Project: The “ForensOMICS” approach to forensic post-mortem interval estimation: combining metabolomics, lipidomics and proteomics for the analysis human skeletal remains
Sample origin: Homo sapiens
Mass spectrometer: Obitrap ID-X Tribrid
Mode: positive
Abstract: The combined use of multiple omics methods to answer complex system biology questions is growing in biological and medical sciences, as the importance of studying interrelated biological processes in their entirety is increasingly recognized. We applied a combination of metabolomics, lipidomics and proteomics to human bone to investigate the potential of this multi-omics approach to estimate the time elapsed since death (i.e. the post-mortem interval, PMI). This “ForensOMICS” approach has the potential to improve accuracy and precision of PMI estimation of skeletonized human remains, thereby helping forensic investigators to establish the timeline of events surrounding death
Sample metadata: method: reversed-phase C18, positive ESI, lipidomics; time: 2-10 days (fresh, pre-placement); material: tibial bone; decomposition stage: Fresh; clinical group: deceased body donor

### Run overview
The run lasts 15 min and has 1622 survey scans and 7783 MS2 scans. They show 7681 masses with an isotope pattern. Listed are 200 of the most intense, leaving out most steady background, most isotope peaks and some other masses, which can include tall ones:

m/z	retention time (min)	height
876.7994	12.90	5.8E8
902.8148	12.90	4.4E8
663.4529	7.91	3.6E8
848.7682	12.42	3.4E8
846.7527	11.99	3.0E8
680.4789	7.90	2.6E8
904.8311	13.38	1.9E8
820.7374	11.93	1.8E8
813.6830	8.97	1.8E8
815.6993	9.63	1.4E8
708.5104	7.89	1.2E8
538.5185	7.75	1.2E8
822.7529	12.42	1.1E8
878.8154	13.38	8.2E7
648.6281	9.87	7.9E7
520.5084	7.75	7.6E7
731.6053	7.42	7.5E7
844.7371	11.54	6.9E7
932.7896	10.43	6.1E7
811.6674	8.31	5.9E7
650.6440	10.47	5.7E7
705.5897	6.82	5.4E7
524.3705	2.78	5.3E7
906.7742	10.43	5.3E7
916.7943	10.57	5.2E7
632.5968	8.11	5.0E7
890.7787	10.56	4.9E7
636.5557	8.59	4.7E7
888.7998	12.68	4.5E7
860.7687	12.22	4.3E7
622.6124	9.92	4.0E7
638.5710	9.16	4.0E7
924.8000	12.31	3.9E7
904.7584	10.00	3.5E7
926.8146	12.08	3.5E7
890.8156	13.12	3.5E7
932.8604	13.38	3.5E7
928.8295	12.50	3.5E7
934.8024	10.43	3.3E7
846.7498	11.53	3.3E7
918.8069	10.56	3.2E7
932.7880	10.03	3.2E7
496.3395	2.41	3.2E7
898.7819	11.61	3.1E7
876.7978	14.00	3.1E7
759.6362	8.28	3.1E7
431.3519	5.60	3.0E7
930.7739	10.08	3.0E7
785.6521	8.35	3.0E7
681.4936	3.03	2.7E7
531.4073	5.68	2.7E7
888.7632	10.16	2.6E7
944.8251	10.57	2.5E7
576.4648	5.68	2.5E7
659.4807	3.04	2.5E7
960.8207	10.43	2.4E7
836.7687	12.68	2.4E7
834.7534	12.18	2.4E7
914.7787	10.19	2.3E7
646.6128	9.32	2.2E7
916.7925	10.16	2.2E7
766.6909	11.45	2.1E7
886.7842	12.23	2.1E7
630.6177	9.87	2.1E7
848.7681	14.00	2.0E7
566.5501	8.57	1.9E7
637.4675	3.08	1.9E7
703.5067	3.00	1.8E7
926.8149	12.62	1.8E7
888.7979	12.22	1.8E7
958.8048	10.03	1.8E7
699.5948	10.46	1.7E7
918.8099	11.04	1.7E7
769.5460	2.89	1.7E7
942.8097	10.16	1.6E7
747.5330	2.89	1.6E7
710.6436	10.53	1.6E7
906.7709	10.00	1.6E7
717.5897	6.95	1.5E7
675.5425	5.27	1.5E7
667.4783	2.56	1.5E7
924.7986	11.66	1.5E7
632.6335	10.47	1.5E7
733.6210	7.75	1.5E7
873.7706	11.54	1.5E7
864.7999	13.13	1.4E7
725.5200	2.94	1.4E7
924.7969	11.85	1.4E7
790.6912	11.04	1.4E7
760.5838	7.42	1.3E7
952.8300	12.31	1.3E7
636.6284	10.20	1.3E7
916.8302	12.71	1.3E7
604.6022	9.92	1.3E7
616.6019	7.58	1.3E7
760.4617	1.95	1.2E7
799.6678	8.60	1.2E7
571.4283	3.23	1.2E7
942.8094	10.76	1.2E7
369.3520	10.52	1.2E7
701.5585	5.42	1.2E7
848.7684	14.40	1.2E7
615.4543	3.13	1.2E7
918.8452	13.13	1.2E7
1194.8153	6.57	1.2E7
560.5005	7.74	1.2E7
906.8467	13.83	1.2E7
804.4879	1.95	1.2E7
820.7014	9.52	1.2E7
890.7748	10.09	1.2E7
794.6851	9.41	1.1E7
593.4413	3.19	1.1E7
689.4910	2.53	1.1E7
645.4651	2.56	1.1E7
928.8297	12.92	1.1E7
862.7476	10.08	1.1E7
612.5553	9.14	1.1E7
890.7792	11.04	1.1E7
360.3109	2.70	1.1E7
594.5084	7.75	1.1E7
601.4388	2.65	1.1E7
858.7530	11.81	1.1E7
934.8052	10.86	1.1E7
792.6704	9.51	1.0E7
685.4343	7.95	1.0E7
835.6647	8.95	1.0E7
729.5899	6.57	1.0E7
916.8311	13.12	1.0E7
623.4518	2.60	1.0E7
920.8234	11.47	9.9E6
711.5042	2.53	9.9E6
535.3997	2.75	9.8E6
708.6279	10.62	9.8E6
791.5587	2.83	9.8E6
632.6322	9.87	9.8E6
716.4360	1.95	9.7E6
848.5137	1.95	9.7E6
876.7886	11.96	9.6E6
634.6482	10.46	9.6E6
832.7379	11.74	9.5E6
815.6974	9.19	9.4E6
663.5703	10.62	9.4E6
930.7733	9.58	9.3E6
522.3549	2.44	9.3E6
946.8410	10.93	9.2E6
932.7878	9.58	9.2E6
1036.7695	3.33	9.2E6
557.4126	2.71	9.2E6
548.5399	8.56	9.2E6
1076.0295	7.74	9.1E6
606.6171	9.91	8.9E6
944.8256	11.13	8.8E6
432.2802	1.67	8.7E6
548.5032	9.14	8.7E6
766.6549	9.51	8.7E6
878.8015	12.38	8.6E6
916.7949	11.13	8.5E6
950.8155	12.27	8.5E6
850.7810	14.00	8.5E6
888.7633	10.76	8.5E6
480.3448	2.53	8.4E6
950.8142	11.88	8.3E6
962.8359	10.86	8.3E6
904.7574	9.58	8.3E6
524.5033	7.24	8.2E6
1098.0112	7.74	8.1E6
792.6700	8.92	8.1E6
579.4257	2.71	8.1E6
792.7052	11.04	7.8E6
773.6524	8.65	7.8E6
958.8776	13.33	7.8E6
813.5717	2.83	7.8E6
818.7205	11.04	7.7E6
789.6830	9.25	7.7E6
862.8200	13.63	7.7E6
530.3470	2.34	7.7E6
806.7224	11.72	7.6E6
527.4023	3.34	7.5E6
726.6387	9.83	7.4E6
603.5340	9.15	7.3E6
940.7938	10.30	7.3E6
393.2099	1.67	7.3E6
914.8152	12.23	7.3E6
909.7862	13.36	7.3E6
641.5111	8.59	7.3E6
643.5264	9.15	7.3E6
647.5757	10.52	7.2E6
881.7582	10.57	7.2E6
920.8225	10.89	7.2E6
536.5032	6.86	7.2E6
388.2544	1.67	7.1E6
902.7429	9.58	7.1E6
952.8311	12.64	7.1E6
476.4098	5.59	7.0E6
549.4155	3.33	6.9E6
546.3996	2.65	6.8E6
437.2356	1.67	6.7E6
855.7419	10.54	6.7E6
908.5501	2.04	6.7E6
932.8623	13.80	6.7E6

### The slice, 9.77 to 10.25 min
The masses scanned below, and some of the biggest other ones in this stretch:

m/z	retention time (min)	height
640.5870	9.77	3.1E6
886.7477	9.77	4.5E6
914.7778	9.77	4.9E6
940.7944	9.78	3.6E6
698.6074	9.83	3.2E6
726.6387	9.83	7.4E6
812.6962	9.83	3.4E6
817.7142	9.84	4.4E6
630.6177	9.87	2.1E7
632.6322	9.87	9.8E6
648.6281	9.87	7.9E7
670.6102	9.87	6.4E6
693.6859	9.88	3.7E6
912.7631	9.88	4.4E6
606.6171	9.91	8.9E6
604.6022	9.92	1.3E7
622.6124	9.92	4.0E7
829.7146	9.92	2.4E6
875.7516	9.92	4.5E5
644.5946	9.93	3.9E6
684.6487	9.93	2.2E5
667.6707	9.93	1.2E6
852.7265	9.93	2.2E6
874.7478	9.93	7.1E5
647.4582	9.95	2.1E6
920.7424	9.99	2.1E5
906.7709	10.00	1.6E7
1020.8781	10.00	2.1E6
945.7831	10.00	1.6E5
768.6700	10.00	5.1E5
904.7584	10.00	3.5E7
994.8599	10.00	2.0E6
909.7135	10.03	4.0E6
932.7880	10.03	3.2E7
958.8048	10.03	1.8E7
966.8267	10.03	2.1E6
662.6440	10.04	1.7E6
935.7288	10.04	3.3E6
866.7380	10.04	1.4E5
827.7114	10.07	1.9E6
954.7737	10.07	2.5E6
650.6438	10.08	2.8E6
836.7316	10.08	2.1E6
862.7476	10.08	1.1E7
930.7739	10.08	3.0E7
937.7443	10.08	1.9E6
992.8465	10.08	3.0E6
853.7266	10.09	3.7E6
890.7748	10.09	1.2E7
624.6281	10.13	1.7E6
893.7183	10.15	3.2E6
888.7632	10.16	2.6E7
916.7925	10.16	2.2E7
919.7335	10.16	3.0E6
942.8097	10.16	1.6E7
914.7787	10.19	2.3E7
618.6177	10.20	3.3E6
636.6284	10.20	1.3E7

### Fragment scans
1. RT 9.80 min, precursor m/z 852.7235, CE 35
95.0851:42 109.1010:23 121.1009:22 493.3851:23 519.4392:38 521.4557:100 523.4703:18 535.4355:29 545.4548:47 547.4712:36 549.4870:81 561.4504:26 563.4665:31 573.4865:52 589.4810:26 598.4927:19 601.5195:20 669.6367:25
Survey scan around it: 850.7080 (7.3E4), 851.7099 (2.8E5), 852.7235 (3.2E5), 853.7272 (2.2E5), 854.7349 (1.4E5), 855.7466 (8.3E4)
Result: Tentative composition C51H98NO8+.
Fragment ions: 95.0851 = C7H11+; 109.1010 = C8H13+; 121.1009 = C9H13+; 519.4392 = C33H59O4+; 521.4557 = C33H61O4+; 523.4703 = C33H63O4+; 535.4355 = C33H59O5+; 547.4712 = C35H63O4+; 549.4870 = C35H65O4+; 563.4665 = C35H63O5+; 669.6367 = C42H85O5+ loss of C9H13NO3

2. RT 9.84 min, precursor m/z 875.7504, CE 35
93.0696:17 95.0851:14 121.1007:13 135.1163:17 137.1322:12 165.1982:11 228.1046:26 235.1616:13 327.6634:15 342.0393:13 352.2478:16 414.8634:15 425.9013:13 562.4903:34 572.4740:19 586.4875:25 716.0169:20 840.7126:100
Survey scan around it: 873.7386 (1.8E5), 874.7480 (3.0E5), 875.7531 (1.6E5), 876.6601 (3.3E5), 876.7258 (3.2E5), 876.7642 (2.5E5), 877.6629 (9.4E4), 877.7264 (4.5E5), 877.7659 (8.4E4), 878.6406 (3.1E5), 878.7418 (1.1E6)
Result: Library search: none. No formula scored well. Precursor loses H2O + NH3 to 840.7126. By mass alone: 137.1322 C10H17+, 135.1163 C10H15+, 121.1007 C9H13+, 95.0851 C7H11+, 93.0696 C7H9+.

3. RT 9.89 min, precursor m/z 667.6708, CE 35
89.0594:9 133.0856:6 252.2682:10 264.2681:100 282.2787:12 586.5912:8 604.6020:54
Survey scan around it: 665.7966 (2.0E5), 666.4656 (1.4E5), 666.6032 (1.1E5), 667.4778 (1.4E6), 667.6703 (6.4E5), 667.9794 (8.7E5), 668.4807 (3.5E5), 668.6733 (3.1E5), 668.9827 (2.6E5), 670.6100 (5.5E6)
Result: Tentatively the lipid Cer 42:1;O2 (C42H83NO3, [M+NH4]+). The spectrum may be mixed.
Fragment ions: 252.2682 = C17H34N+; 264.2681 = C18H34N+; 282.2787 = C18H36NO+; 586.5912 = C40H76NO+; 604.6020 = C40H78NO2+

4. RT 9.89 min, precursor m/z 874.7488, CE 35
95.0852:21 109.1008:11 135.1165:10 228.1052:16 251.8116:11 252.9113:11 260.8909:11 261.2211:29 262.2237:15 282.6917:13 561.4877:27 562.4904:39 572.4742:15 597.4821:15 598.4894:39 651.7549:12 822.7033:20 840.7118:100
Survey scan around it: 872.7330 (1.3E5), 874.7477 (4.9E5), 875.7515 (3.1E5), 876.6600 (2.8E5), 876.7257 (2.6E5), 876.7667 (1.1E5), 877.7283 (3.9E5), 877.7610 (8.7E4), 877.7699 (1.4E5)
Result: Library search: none. No formula scored well. By mass alone: 135.1165 C10H15+, 109.1008 C8H13+, 95.0852 C7H11+.

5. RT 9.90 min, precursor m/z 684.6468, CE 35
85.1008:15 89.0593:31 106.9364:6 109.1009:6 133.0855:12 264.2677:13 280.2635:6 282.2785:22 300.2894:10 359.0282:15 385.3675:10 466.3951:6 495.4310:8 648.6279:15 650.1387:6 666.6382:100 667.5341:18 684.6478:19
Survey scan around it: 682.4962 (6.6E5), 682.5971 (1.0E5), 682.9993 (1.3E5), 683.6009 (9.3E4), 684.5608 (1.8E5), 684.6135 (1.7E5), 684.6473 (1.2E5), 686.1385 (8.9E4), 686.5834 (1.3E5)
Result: Likely formula C42H85NO5 ([M+H]+, ion C42H86NO5+). This scan alone may not settle the call. The spectrum may be mixed.
Fragment ions: 85.1008 = C6H13+; 109.1009 = C8H13+; 264.2677 = C18H34N+; 280.2635 = C18H34NO+; 282.2785 = C18H36NO+; 300.2894 = C18H38NO2+; 385.3675 = C24H49O3+; 648.6279 = C42H82NO3+ loss of 2 H2O; 666.6382 = C42H84NO4+ loss of H2O; 684.6478 = precursor

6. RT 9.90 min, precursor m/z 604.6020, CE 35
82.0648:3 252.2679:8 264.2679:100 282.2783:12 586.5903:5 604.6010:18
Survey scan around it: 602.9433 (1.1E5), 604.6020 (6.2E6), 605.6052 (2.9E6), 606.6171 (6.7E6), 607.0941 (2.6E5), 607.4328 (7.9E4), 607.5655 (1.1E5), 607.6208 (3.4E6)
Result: Ion formula C40H78NO2+; adduct and structure open. Likely class: Sphingolipids.
Fragment ions: 252.2679 = C17H34N+; 264.2679 = C18H34N+; 282.2783 = C18H36NO+; 586.5903 = C40H76NO+ loss of H2O; 604.6010 = precursor

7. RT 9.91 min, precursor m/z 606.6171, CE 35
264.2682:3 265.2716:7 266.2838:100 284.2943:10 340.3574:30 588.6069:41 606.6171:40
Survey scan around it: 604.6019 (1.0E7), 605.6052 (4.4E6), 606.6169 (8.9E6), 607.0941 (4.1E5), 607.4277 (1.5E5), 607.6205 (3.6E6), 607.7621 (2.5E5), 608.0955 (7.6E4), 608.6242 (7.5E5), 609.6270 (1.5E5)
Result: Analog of Cer 40:1;O2; mass difference -15.9949, -O. So [M+H]+ of C40H79NO2. Most simply one oxygen fewer (a deoxy form), position undetermined. Treat the relationship as a lead only.
Fragment ions: 264.2682 = C18H34N+; 266.2838 = C18H36N+; 284.2943 = C18H38NO+; 340.3574 = C22H46NO+; 588.6069 = C40H78NO+ loss of H2O; 606.6171 = precursor

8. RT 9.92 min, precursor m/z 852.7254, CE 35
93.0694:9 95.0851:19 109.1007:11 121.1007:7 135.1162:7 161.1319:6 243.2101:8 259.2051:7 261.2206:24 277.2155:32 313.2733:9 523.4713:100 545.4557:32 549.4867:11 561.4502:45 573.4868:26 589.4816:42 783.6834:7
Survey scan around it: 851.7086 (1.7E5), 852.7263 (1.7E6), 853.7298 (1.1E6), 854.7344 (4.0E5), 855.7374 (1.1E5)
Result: Likely formula C51H94O8 ([M+NH4]+, ion C51H98NO8+).
Fragment ions: 93.0694 = C7H9+; 95.0851 = C7H11+; 109.1007 = C8H13+; 121.1007 = C9H13+; 135.1162 = C10H15+; 161.1319 = C12H17+; 243.2101 = C18H27+; 259.2051 = C18H27O+; 261.2206 = C18H29O+; 277.2155 = C18H29O2+; 313.2733 = C19H37O3+; 523.4713 = C33H63O4+; 549.4867 = C35H65O4+

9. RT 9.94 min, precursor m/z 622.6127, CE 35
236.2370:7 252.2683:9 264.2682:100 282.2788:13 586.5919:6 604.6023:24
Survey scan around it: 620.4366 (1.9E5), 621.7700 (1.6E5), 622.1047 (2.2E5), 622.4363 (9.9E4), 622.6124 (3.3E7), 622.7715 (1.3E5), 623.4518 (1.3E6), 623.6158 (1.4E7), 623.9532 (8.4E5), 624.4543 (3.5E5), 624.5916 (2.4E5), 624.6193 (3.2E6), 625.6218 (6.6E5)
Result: Fragments are those of a ceramide. Mass fits Cer 18:1;O2/22:0, C40H79NO3, as [M+H]+.
Fragment ions: 236.2370 = C16H30N+; 252.2683 = C17H34N+; 264.2682 = C18H34N+; 282.2788 = C18H36NO+; 586.5919 = C40H76NO+ loss of 2 H2O; 604.6023 = C40H78NO2+ loss of H2O

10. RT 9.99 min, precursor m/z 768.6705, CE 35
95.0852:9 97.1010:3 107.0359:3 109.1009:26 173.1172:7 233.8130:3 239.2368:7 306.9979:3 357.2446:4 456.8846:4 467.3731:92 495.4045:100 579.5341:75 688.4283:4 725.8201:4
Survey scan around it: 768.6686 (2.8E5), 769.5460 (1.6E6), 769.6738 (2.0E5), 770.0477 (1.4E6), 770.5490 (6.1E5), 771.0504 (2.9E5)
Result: Tentative composition C46H90NO7+.
Fragment ions: 95.0852 = C7H11+; 109.1009 = C8H13+; 173.1172 = C9H17O3+; 239.2368 = C16H31O+; 467.3731 = C28H51O5+; 495.4045 = C30H55O5+; 579.5341 = C37H71O4+ loss of C9H19NO3

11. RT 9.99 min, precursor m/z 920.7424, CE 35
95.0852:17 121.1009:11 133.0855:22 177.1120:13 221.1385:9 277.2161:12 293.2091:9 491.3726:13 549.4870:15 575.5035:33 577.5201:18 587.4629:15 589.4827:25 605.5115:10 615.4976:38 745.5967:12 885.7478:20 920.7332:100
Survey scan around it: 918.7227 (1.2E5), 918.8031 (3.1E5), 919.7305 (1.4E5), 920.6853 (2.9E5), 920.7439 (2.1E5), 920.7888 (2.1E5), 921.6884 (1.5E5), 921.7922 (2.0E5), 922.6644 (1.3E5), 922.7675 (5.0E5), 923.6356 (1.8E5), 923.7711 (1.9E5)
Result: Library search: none. No formula scored well. By mass alone: 121.1009 C9H13+, 95.0852 C7H11+. The spectrum may be mixed.

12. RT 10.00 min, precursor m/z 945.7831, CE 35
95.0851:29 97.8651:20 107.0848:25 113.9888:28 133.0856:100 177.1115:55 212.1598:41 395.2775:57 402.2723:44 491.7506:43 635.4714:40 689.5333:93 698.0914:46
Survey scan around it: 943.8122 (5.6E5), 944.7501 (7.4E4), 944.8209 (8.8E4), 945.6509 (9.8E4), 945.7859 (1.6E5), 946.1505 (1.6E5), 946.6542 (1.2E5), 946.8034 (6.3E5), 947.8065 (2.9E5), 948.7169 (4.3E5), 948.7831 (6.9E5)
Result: Tentative composition C57H105N2O8+. This ion alone may not settle the call. The spectrum may be mixed.
Fragment ions: 95.0851 = C7H11+; 107.0848 = C8H11+; 395.2775 = C23H39O5+; 635.4714 = C37H65NO7+•; 689.5333 = C42H73O7+

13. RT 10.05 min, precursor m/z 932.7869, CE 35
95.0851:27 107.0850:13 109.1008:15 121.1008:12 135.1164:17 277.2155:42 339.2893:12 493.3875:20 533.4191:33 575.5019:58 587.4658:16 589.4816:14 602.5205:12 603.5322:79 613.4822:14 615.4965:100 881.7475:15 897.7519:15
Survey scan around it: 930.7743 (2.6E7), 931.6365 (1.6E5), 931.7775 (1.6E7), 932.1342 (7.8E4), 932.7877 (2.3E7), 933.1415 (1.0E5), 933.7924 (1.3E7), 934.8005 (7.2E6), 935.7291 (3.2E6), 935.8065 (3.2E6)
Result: Tentative composition C57H106NO8+.
Fragment ions: 95.0851 = C7H11+; 107.0850 = C8H11+; 109.1008 = C8H13+; 121.1008 = C9H13+; 135.1164 = C10H15+; 277.2155 = C18H29O2+; 339.2893 = C21H39O3+; 493.3875 = C30H53O5+; 533.4191 = C33H57O5+; 575.5019 = C37H67O4+; 587.4658 = C37H63O5+; 589.4816 = C37H65O5+; 603.5322 = C39H71O4+; 615.4965 = C39H67O5+; 881.7475 = C56H99NO6+•; 897.7519 = C57H101O7+ loss of H2O + NH3

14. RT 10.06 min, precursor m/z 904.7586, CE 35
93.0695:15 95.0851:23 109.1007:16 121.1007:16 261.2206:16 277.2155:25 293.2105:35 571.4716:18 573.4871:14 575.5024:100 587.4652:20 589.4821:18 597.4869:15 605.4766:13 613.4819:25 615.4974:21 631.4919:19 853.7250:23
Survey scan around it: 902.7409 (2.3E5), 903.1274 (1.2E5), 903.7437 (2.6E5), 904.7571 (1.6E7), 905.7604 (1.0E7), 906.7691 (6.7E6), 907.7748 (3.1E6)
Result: Tentative composition C55H102NO8+.
Fragment ions: 93.0695 = C7H9+; 95.0851 = C7H11+; 109.1007 = C8H13+; 121.1007 = C9H13+; 261.2206 = C18H29O+; 277.2155 = C18H29O2+; 293.2105 = C18H29O3+; 571.4716 = C37H63O4+; 573.4871 = C37H65O4+; 575.5024 = C37H67O4+; 587.4652 = C37H63O5+; 589.4821 = C37H65O5+; 605.4766 = C37H65O6+; 615.4974 = C39H67O5+; 631.4919 = C39H67O6+

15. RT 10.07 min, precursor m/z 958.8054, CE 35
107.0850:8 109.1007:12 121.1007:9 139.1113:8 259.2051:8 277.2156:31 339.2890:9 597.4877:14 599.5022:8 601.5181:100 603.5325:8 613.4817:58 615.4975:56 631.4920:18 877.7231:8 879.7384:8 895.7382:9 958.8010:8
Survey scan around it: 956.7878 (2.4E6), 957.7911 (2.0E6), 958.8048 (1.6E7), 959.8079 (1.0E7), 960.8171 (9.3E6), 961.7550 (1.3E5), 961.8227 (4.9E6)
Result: Likely formula C59H104O8 ([M+NH4]+, ion C59H108NO8+).
Fragment ions: 107.0850 = C8H11+; 109.1007 = C8H13+; 121.1007 = C9H13+; 139.1113 = C9H15O+; 259.2051 = C18H27O+; 277.2156 = C18H29O2+; 339.2890 = C21H39O3+; 597.4877 = C39H65O4+; 599.5022 = C39H67O4+; 601.5181 = C39H69O4+; 603.5325 = C39H71O4+; 613.4817 = C39H65O5+; 615.4975 = C39H67O5+; 631.4920 = C39H67O6+; 877.7231 = C57H97O6+; 879.7384 = C57H99O6+; 895.7382 = C57H99O7+; 958.8010 = precursor

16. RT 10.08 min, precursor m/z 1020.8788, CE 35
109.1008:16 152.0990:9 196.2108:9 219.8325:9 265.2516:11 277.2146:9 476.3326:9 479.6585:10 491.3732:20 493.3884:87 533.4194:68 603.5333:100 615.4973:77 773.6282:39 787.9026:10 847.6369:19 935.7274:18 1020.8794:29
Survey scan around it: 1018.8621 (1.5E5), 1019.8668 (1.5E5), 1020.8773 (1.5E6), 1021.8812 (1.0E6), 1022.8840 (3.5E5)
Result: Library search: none. No formula scored well. By mass alone: 109.1008 C8H13+.

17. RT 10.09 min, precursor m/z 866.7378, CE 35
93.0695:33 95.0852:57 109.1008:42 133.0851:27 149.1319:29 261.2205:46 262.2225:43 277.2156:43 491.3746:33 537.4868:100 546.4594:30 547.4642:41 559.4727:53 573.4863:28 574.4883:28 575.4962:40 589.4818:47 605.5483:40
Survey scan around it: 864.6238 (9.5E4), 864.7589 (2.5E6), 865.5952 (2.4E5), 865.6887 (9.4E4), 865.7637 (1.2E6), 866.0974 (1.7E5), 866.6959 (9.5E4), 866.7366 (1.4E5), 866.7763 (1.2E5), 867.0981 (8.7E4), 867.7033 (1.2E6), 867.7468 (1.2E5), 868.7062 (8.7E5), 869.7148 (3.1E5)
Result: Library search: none. No formula scored well. By mass alone: 149.1319 C11H17+, 109.1008 C8H13+, 95.0852 C7H11+, 93.0695 C7H9+. The spectrum may be mixed.

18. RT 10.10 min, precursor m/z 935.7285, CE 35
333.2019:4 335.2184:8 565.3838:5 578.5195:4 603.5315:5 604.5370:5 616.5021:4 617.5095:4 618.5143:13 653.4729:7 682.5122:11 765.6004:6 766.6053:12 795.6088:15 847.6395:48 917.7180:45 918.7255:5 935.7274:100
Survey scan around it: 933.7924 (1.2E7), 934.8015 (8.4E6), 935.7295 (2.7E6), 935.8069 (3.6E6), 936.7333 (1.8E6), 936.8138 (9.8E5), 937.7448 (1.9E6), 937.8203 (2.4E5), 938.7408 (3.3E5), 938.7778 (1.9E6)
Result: Tentative composition C57H100NaO8+. The spectrum may be mixed.
Fragment ions: 333.2019 = C18H30NaO4+; 335.2184 = C18H32NaO4+; 565.3838 = C34H54NaO5+; 617.5095 = C37H70NaO5+; 653.4729 = C39H66NaO6+; 847.6395 = C52H88NaO7+ loss of C5H12O; 917.7180 = C57H98NaO7+ loss of H2O; 935.7274 = precursor

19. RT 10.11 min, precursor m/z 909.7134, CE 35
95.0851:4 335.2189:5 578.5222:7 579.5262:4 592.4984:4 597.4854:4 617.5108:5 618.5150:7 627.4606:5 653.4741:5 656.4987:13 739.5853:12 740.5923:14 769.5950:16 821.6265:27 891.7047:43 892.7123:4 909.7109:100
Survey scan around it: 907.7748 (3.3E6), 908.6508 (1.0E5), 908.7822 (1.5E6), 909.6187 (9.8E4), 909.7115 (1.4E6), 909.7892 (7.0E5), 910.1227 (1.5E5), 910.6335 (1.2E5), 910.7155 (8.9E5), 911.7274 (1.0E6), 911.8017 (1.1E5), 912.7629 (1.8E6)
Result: Tentative composition C55H98NaO8+.
Fragment ions: 95.0851 = C7H11+; 335.2189 = C18H32NaO4+; 627.4606 = C39H63O6+; 653.4741 = C39H66NaO6+; 821.6265 = C50H86NaO7+ loss of C5H12O; 891.7047 = C55H96NaO7+ loss of H2O; 909.7109 = precursor

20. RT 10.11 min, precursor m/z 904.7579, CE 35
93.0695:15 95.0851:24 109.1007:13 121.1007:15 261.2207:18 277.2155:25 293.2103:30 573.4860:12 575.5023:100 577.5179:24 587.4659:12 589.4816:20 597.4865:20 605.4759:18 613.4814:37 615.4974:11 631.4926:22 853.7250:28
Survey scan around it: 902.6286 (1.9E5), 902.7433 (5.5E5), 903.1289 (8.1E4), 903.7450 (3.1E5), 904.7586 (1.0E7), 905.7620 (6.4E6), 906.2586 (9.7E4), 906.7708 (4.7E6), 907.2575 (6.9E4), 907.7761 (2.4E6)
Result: Tentative composition C55H102NO8+.
Fragment ions: 93.0695 = C7H9+; 95.0851 = C7H11+; 109.1007 = C8H13+; 121.1007 = C9H13+; 261.2207 = C18H29O+; 277.2155 = C18H29O2+; 293.2103 = C18H29O3+; 573.4860 = C37H65O4+; 575.5023 = C37H67O4+; 577.5179 = C37H69O4+; 587.4659 = C37H63O5+; 589.4816 = C37H65O5+; 605.4759 = C37H65O6+; 615.4974 = C39H67O5+; 631.4926 = C39H67O6+

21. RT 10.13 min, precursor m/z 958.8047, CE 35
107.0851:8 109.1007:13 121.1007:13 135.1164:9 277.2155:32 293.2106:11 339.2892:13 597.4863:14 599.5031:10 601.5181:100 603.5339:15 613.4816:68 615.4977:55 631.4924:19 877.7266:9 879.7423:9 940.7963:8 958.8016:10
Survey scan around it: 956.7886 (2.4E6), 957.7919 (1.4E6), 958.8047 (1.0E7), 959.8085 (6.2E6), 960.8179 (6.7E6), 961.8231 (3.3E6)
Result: Likely formula C59H104O8 ([M+NH4]+, ion C59H108NO8+).
Fragment ions: 107.0851 = C8H11+; 109.1007 = C8H13+; 121.1007 = C9H13+; 135.1164 = C10H15+; 277.2155 = C18H29O2+; 293.2106 = C18H29O3+; 339.2892 = C21H39O3+; 597.4863 = C39H65O4+; 599.5031 = C39H67O4+; 601.5181 = C39H69O4+; 603.5339 = C39H71O4+; 613.4816 = C39H65O5+; 615.4977 = C39H67O5+; 631.4924 = C39H67O6+; 877.7266 = C57H97O6+; 879.7423 = C57H99O6+; 940.7963 = C59H106NO7+ loss of H2O; 958.8016 = precursor

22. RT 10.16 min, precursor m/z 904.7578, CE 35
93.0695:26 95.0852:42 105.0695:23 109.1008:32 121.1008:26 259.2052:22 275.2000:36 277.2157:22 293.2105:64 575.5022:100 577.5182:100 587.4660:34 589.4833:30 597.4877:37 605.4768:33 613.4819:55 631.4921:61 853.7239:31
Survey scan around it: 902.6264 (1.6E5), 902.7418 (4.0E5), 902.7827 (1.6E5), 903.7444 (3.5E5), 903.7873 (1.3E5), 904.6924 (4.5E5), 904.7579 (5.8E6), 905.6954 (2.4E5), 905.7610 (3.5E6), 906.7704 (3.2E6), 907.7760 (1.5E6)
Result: Tentative composition C55H102NO8+.
Fragment ions: 93.0695 = C7H9+; 95.0852 = C7H11+; 105.0695 = C8H9+; 109.1008 = C8H13+; 121.1008 = C9H13+; 259.2052 = C18H27O+; 275.2000 = C18H27O2+; 277.2157 = C18H29O2+; 293.2105 = C18H29O3+; 575.5022 = C37H67O4+; 577.5182 = C37H69O4+; 587.4660 = C37H63O5+; 605.4768 = C37H65O6+; 631.4921 = C39H67O6+

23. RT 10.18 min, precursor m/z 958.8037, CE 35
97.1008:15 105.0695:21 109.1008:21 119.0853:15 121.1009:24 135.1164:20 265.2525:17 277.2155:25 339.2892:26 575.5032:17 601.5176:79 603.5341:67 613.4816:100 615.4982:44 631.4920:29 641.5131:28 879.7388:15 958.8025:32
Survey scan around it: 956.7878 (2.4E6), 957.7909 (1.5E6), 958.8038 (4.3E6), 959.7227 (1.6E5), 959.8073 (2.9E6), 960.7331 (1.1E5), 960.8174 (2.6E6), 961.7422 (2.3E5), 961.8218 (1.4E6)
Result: Likely formula C59H104O8 ([M+NH4]+, ion C59H108NO8+). Likely class: Glycerolipids.
Fragment ions: 97.1008 = C7H13+; 105.0695 = C8H9+; 109.1008 = C8H13+; 119.0853 = C9H11+; 121.1009 = C9H13+; 135.1164 = C10H15+; 265.2525 = C18H33O+; 277.2155 = C18H29O2+; 339.2892 = C21H39O3+; 575.5032 = C37H67O4+; 601.5176 = C39H69O4+; 603.5341 = C39H71O4+; 613.4816 = C39H65O5+; 615.4982 = C39H67O5+; 631.4920 = C39H67O6+; 641.5131 = C41H69O5+; 879.7388 = C57H99O6+; 958.8025 = precursor

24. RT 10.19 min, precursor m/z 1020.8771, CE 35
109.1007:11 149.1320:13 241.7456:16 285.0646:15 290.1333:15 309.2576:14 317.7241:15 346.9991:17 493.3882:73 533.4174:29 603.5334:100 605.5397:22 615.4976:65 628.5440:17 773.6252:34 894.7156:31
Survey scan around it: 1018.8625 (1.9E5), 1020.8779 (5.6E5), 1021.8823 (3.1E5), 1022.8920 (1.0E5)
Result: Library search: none. No formula scored well. By mass alone: 149.1320 C11H17+, 109.1007 C8H13+.

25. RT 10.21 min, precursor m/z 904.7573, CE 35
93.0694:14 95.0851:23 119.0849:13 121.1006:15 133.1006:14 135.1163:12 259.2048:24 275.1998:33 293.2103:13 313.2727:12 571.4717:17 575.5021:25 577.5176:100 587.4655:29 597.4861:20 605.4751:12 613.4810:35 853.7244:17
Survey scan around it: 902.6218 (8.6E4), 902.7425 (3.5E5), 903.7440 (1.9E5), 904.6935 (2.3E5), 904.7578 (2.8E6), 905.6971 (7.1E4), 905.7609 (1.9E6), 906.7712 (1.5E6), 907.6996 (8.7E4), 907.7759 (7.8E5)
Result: Tentative composition C55H102NO8+.
Fragment ions: 93.0694 = C7H9+; 95.0851 = C7H11+; 119.0849 = C9H11+; 121.1006 = C9H13+; 135.1163 = C10H15+; 259.2048 = C18H27O+; 275.1998 = C18H27O2+; 293.2103 = C18H29O3+; 313.2727 = C19H37O3+; 571.4717 = C37H63O4+; 575.5021 = C37H67O4+; 577.5176 = C37H69O4+; 587.4655 = C37H63O5+; 605.4751 = C37H65O6+

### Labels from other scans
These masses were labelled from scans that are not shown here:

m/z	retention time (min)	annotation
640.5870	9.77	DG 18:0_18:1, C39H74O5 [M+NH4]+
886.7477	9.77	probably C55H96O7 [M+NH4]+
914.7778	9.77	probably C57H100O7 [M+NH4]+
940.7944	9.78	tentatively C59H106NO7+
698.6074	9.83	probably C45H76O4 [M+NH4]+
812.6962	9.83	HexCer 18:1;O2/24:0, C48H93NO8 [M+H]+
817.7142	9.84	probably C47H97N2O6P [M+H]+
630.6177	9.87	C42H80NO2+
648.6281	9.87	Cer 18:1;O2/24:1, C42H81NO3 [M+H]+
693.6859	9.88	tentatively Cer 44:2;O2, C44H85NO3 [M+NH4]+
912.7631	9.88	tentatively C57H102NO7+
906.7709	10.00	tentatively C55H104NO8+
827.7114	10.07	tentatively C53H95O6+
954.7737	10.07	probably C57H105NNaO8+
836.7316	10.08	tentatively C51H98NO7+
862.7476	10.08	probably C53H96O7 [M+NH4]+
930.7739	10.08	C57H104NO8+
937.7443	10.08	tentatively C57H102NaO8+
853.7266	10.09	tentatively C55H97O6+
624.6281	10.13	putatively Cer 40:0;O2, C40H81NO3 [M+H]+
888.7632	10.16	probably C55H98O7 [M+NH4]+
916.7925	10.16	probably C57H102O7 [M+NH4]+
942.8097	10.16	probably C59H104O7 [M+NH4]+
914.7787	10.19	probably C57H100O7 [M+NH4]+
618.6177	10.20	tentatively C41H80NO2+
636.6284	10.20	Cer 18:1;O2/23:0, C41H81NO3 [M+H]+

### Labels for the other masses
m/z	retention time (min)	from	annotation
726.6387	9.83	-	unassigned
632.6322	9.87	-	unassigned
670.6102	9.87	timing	probably [M+Na]+ of the molecule that gives 648.6281 (Cer 18:1;O2/24:1)
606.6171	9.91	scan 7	probably C40H79NO2 [M+H]+
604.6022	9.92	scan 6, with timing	C40H78NO2+, probably an in-source fragment of the molecule that gives 622.6124 (Cer 18:1;O2/22:0)
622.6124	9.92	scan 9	Cer 18:1;O2/22:0, C40H79NO3 [M+H]+
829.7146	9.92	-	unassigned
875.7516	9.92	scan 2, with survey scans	probably an isotope peak of 874.7478
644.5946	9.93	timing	probably [M+Na]+ of the molecule that gives 622.6124 (Cer 18:1;O2/22:0)
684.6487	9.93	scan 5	probably C42H85NO5 [M+H]+ (the spectrum may be mixed)
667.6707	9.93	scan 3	tentatively Cer 42:1;O2, C42H83NO3 [M+NH4]+ (the spectrum may be mixed)
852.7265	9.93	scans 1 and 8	probably C51H94O8 [M+NH4]+
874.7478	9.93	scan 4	unassigned
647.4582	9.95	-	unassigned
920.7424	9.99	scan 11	unassigned
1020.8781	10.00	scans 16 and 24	unassigned
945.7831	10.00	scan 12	tentatively C57H105N2O8+ (the spectrum may be mixed)
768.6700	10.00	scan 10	tentatively C46H90NO7+
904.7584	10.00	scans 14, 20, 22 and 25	tentatively C55H102NO8+
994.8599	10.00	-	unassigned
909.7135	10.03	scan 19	tentatively C55H98NaO8+
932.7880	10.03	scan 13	tentatively C57H106NO8+
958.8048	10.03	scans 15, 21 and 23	probably C59H104O8 [M+NH4]+
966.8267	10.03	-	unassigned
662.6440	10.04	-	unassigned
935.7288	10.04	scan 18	tentatively C57H100NaO8+ (the spectrum may be mixed)
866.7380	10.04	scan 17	unassigned
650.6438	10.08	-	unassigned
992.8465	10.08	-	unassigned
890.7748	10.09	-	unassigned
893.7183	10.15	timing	probably [M+Na]+ of the molecule that gives 888.7632 (C55H98O7)
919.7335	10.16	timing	probably [M+Na]+ of the molecule that gives 914.7787 (C57H100O7)

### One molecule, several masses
- At 9.87 min, 2 masses probably come from one molecule, Cer 18:1;O2/24:1 (C42H81NO3): 648.6281 [M+H]+ and 670.6102 [M+Na]+.
- At 9.92 min, 3 masses probably come from one molecule, Cer 18:1;O2/22:0 (C40H79NO3): 622.6124 [M+H]+, 644.5946 [M+Na]+ and 604.6022 fragment.
- At 10.16 min, 2 masses probably come from one molecule, C55H98O7: 888.7632 [M+NH4]+ and 893.7183 [M+Na]+.
- At 10.19 min, 2 masses probably come from one molecule, C57H100O7: 914.7787 [M+NH4]+ and 919.7335 [M+Na]+.